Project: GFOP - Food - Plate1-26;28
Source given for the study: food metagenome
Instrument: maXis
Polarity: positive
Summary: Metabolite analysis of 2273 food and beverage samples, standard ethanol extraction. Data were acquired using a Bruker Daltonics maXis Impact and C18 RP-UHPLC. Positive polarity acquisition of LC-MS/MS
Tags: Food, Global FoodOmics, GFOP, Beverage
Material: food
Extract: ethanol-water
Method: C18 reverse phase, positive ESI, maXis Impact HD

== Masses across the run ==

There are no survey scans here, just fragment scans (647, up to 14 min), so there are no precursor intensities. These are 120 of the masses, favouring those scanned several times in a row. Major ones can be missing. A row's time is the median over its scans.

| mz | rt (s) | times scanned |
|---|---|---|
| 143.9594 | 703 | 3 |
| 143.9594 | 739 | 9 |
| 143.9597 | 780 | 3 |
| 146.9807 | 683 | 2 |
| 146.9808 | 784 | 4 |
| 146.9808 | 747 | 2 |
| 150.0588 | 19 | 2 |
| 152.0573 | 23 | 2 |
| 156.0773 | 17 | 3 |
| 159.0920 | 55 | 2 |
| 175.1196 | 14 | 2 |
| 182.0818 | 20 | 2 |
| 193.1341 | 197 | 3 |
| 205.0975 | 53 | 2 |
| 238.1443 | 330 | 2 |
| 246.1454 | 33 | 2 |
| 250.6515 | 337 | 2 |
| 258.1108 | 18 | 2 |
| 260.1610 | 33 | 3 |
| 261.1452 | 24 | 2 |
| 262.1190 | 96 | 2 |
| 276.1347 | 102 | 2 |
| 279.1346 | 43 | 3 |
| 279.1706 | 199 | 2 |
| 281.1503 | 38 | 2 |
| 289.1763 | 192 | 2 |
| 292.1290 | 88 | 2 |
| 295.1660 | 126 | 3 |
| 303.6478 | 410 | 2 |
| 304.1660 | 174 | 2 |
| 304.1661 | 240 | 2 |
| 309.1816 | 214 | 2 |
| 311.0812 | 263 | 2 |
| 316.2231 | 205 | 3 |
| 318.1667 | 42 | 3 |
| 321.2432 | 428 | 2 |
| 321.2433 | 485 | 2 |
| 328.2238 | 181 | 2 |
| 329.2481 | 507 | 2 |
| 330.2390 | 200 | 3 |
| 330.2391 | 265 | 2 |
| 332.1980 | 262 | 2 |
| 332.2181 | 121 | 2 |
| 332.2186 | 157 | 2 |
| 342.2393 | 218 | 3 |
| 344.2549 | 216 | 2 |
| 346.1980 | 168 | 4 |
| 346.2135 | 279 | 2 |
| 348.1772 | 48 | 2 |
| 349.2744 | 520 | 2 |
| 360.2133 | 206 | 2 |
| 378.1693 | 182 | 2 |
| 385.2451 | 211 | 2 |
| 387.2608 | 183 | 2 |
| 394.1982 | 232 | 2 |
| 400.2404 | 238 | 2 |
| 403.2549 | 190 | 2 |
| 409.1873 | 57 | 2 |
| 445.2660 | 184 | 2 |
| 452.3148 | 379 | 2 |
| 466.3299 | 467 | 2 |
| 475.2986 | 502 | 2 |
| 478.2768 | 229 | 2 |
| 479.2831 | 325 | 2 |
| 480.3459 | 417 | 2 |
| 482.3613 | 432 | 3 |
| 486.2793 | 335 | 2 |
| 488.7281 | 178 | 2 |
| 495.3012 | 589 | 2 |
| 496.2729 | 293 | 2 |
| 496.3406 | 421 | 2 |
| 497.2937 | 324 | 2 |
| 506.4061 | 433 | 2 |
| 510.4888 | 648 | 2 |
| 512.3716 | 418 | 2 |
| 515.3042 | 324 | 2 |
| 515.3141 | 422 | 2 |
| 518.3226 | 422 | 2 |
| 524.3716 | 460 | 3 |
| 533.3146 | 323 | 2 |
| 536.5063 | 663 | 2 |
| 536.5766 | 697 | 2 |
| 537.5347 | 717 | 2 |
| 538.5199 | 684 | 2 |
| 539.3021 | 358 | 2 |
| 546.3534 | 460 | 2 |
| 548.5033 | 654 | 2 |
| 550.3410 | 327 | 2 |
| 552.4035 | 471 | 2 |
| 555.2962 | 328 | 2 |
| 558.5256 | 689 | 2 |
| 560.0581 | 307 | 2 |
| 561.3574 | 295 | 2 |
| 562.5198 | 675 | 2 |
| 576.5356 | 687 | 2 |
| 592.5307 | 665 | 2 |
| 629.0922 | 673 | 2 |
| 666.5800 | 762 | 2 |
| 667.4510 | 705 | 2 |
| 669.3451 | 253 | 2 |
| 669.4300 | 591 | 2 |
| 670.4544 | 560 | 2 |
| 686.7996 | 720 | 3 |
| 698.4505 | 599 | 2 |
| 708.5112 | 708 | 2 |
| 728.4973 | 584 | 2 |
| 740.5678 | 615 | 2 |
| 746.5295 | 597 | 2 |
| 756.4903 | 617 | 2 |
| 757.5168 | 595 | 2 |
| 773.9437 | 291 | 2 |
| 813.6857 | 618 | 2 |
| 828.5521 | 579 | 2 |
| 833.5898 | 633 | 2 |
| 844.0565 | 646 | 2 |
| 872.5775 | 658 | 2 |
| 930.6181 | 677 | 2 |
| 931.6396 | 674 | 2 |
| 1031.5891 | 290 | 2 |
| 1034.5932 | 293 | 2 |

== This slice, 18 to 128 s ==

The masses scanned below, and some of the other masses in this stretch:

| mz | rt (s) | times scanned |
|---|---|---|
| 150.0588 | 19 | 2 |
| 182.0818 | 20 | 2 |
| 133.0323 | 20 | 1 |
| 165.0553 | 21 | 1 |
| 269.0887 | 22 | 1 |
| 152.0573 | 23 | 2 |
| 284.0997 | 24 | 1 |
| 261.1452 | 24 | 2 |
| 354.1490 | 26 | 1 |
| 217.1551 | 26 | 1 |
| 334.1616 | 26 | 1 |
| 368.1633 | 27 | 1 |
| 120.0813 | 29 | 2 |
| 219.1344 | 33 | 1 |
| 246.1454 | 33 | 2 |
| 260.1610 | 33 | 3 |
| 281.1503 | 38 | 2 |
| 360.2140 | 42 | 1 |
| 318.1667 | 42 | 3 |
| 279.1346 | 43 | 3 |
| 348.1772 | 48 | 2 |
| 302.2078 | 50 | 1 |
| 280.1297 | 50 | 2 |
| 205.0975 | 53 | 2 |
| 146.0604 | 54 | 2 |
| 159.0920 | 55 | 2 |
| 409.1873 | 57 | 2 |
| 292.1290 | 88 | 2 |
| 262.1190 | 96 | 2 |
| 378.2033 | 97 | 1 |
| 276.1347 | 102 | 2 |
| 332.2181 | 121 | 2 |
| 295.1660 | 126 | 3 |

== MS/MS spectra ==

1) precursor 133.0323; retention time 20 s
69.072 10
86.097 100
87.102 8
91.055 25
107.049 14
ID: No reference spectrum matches. Formula: undetermined.

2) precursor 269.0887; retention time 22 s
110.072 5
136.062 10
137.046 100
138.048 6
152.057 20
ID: Likely Inosine, O=c1nc[nH]c2c1ncn2C1OC(CO)C(O)C1O (C10H12N4O5, [M+H]+). Likely class: Purine nucleosides.
Possible structures for C10H12N4O5 [M+H]+ (probability):
Inosine, O=c1nc[nH]c2c1ncn2C1OC(CO)C(O)C1O, p=0.89
not listed, p=0.11
Fragment ions:
110.072 C5H8N3+
137.046 C5H5N4O+

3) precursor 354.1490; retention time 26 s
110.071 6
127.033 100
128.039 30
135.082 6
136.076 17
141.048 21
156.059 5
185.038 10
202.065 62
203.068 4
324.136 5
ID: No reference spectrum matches. Formula: undetermined. Low-mass fragments fit 136.076 C8H10NO+, 110.071 C5H8N3+.

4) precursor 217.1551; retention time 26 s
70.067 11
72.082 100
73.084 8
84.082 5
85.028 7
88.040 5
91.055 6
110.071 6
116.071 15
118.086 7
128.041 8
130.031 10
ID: Ion formula C10H21N2O3+; adduct and structure open. A better scan would help confirm this.

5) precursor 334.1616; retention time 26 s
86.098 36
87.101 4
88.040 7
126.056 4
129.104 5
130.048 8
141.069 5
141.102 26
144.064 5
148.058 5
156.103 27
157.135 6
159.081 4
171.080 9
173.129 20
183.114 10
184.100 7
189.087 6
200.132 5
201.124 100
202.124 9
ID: Ion C13H24N3O7+, likely [M+H]+ of C13H23N3O7; structure open.
Fragment ions:
88.040 C3H6NO2+
126.056 C6H8NO2+
141.102 C7H13N2O+
156.103 C8H14NO2+
157.135 C8H17N2O+
159.081 C11H11O+
173.129 C8H17N2O2+
183.114 C9H15N2O2+
201.124 C9H17N2O3+

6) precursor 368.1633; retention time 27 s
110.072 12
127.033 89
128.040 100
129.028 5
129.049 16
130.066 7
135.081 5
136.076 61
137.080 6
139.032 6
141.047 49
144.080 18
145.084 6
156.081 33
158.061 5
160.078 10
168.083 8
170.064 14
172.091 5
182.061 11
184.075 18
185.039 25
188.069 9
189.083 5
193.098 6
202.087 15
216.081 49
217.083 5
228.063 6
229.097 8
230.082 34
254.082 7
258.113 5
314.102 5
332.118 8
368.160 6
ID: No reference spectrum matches. Formula: undetermined. Low-mass fragments fit 156.081 C11H10N+, 135.081 C9H11O+, 130.066 C9H8N+.

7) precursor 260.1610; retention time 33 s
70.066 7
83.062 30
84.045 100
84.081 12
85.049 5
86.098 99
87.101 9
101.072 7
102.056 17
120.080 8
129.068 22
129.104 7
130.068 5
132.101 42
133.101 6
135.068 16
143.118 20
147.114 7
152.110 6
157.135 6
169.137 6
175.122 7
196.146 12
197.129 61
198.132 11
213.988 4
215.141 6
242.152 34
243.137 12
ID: Tentatively Gln-Leu, CC(C)CC(NC(=O)C(N)CCC(N)=O)C(=O)O or a related isomer (C11H21N3O4, [M+H]+). Likely class: Carboxylic acids and derivatives.
Fragment ions:
70.066 C4H8N+
84.045 C4H6NO+
84.081 C5H10N+
101.072 C4H9N2O+
102.056 C4H8NO2+
120.080 C8H10N+
132.101 C6H14NO2+
133.101 C10H13+
135.068 C8H9NO+•
143.118 C7H15N2O+
147.114 C6H15N2O2+
157.135 C8H17N2O+
196.146 C10H18N3O+
197.129 C10H17N2O2+

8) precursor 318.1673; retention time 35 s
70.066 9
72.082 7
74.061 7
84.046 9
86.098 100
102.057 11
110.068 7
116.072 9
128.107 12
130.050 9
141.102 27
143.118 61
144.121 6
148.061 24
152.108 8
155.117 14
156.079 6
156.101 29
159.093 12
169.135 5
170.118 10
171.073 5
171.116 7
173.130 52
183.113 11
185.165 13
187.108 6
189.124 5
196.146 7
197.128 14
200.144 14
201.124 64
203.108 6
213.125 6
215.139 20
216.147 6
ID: Ion C13H24N3O6+, likely [M+H]+ of C13H23N3O6; structure open. A better scan would help confirm this.
Possible structures for C13H23N3O6 [M+H]+ (probability):
Leu-Gly-Glu, CC(C)CC(N)C(=O)NCC(=O)NC(CCC(=O)O)C(=O)O, p=0.09
Ile-Gly-Glu, CCC(C)C(N)C(=O)NCC(=O)NC(CCC(=O)O)C(=O)O, p=0.04
not listed, p=0.87
Fragment ions:
70.066 C4H8N+
72.082 C4H10N+
74.061 C3H8NO+
86.098 C5H12N+
128.107 C7H14NO+
130.050 C5H8NO3+
141.102 C7H13N2O+
143.118 C7H15N2O+
148.061 C5H10NO4+
152.108 C9H14NO+
159.093 C10H11N2+
170.118 C9H16NO2+
183.113 C9H15N2O2+
185.165 C10H21N2O+
187.108 C8H15N2O3+
189.124 C8H17N2O3+
197.128 C10H17N2O2+
201.124 C9H17N2O3+
215.139 C10H19N2O3+

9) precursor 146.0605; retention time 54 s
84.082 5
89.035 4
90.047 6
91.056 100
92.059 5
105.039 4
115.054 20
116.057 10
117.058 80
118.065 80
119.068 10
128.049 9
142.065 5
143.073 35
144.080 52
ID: Ion formula C9H8NO+; adduct and structure open. May be an in-source fragment.

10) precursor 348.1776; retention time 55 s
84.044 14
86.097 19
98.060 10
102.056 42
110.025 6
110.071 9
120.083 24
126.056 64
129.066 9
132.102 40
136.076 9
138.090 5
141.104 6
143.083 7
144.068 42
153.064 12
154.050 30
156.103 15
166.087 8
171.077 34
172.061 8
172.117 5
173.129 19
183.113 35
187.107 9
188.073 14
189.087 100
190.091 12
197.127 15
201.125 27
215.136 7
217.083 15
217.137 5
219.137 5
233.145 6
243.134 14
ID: Ion C14H26N3O7+, likely [M+H]+ of C14H25N3O7; structure open.
Possible structures for C14H25N3O7 [M+H]+ (probability):
Ser-Glu-Leu, CC(C)CC(NC(=O)C(CCC(=O)O)NC(=O)C(N)CO)C(=O)O, p=0.12
Ser-Glu-Ile, CCC(C)C(NC(=O)C(CCC(=O)O)NC(=O)C(N)CO)C(=O)O, p=0.10
not listed, p=0.78
Fragment ions:
84.044 C4H6NO+
86.097 C5H12N+
98.060 C5H8NO+
102.056 C4H8NO2+
110.071 C5H8N3+
126.056 C6H8NO2+
129.066 C5H9N2O2+
132.102 C6H14NO2+
136.076 C8H10NO+
143.083 C6H11N2O2+
154.050 C7H8NO3+
156.103 C8H14NO2+
166.087 C9H12NO2+
171.077 C7H11N2O3+
172.061 C7H10NO4+
173.129 C8H17N2O2+
183.113 C9H15N2O2+
189.087 C7H13N2O4+
217.083 C8H13N2O5+
243.134 C11H19N2O4+

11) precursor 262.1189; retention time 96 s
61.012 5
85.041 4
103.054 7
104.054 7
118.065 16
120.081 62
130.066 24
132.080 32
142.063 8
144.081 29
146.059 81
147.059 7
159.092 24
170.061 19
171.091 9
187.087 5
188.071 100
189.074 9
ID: [M+H]+ of C13H15N3O3; probably Glycyl-tryptophan, NCC(=O)NC(Cc1c[nH]c2ccccc12)C(=O)O or a near isomer. Likely class: Carboxylic acids and derivatives.
Fragment ions:
103.054 C8H7+
118.065 C8H8N+
120.081 C8H10N+
130.066 C9H8N+
144.081 C10H10N+
159.092 C10H11N2+
170.061 C11H8NO+
187.087 C11H11N2O+
188.071 C11H10NO2+

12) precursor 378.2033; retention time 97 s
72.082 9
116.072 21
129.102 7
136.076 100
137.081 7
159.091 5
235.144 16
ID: [M+H]+ of C19H27N3O5; probably Tyr-Val-Pro, CC(C)C(NC(=O)C(N)Cc1ccc(O)cc1)C(=O)N1CCCC1C(=O)O or a near isomer. Likely class: Carboxylic acids and derivatives.
Fragment ions:
129.102 C6H13N2O+
136.076 C8H10NO+
159.091 C10H11N2+
235.144 C13H19N2O2+

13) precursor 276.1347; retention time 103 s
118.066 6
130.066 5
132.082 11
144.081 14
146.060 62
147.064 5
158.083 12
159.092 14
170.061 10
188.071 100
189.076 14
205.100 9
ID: [M+H]+ of C14H17N3O3; probably Alanyl-tryptophan, CC(N)C(=O)NC(Cc1c[nH]c2ccccc12)C(=O)O or a near isomer. Likely class: Carboxylic acids and derivatives.
Fragment ions:
118.066 C8H8N+
130.066 C9H8N+
132.082 C9H10N+
144.081 C10H10N+
146.060 C9H8NO+
158.083 C7H12NO3+
159.092 C10H11N2+
170.061 C11H8NO+
188.071 C11H10NO2+

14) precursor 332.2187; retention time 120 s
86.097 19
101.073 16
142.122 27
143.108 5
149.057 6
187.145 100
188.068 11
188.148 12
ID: Ion C15H30N3O5+, likely [M+H]+ of C15H29N3O5; structure open. A better scan would help confirm this.
Possible structures for C15H29N3O5 [M+H]+ (probability):
Thr-Ile-Val, CCC(C)C(NC(=O)C(N)C(C)O)C(=O)NC(C(=O)O)C(C)C, p=0.09
Thr-Leu-Val, CC(C)CC(NC(=O)C(N)C(C)O)C(=O)NC(C(=O)O)C(C)C, p=0.04
not listed, p=0.87
Fragment ions:
86.097 C5H12N+
142.122 C8H16NO+
149.057 C4H9N2O4+
187.145 C9H19N2O2+
188.068 C6H10N3O4+

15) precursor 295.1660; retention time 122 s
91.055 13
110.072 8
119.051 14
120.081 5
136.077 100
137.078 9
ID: Ion formula probably C15H23N2O4+. This spectrum alone may not be enough to confirm it.
Possible structures for C15H22N2O4 [M+H]+ (probability):
CC(=O)NCCCCNC(=O)CCc1ccc(O)c(O)c1 (in silico), p=0.14
not listed, p=0.86
Fragment ions:
91.055 C7H7+
120.081 C8H10N+
136.077 C8H10NO+

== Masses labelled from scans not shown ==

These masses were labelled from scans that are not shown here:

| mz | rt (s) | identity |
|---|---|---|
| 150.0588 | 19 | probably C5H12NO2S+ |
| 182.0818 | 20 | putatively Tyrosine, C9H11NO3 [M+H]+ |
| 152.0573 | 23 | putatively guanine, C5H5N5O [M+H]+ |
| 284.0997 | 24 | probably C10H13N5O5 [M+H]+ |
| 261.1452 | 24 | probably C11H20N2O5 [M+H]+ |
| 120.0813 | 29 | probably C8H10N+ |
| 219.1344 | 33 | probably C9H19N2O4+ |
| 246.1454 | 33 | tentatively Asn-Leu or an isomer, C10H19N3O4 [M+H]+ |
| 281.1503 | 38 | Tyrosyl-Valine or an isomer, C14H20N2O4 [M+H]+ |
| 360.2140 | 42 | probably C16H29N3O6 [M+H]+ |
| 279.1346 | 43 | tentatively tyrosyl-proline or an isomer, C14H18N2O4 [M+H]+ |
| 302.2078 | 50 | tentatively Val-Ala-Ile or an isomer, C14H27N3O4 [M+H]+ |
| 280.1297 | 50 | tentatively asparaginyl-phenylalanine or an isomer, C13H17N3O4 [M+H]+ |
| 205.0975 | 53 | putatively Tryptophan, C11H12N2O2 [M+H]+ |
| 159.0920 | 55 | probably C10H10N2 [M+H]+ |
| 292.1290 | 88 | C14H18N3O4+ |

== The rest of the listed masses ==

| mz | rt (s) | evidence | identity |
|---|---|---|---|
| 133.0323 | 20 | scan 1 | unknown |
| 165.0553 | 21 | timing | probably [M+H-NH3]+ of the molecule that gives 182.0818 (putatively Tyrosine) |
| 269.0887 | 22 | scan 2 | likely Inosine, C10H12N4O5 [M+H]+ |
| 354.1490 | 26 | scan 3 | unknown |
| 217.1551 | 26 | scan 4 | probably C10H21N2O3+ |
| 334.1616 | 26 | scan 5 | probably C13H23N3O7 [M+H]+ |
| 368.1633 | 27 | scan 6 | unknown |
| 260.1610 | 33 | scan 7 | tentatively Gln-Leu or an isomer, C11H21N3O4 [M+H]+ |
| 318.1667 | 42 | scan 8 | probably C13H23N3O6 [M+H]+ |
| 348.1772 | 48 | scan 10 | probably C14H25N3O7 [M+H]+ |
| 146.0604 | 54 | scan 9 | probably C9H8NO+ |
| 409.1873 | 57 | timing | probably [2M+H]+ of the molecule that gives 205.0975 (putatively Tryptophan) |
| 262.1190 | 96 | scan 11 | likely Glycyl-tryptophan or an isomer, C13H15N3O3 [M+H]+ |
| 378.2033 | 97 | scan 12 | likely Tyr-Val-Pro or an isomer, C19H27N3O5 [M+H]+ |
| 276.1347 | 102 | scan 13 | likely Alanyl-tryptophan or an isomer, C14H17N3O3 [M+H]+ |
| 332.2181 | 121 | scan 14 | probably C15H29N3O5 [M+H]+ |
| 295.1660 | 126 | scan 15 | tentatively C15H23N2O4+ |

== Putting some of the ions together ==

- At 20 s, 2 masses probably come from one molecule, putatively Tyrosine (C9H11NO3): 182.0818 [M+H]+ and 165.0553 [M+H-NH3]+.
- At 53 s, 2 masses probably come from one molecule, putatively Tryptophan (C11H12N2O2): 205.0975 [M+H]+ and 409.1873 [2M+H]+.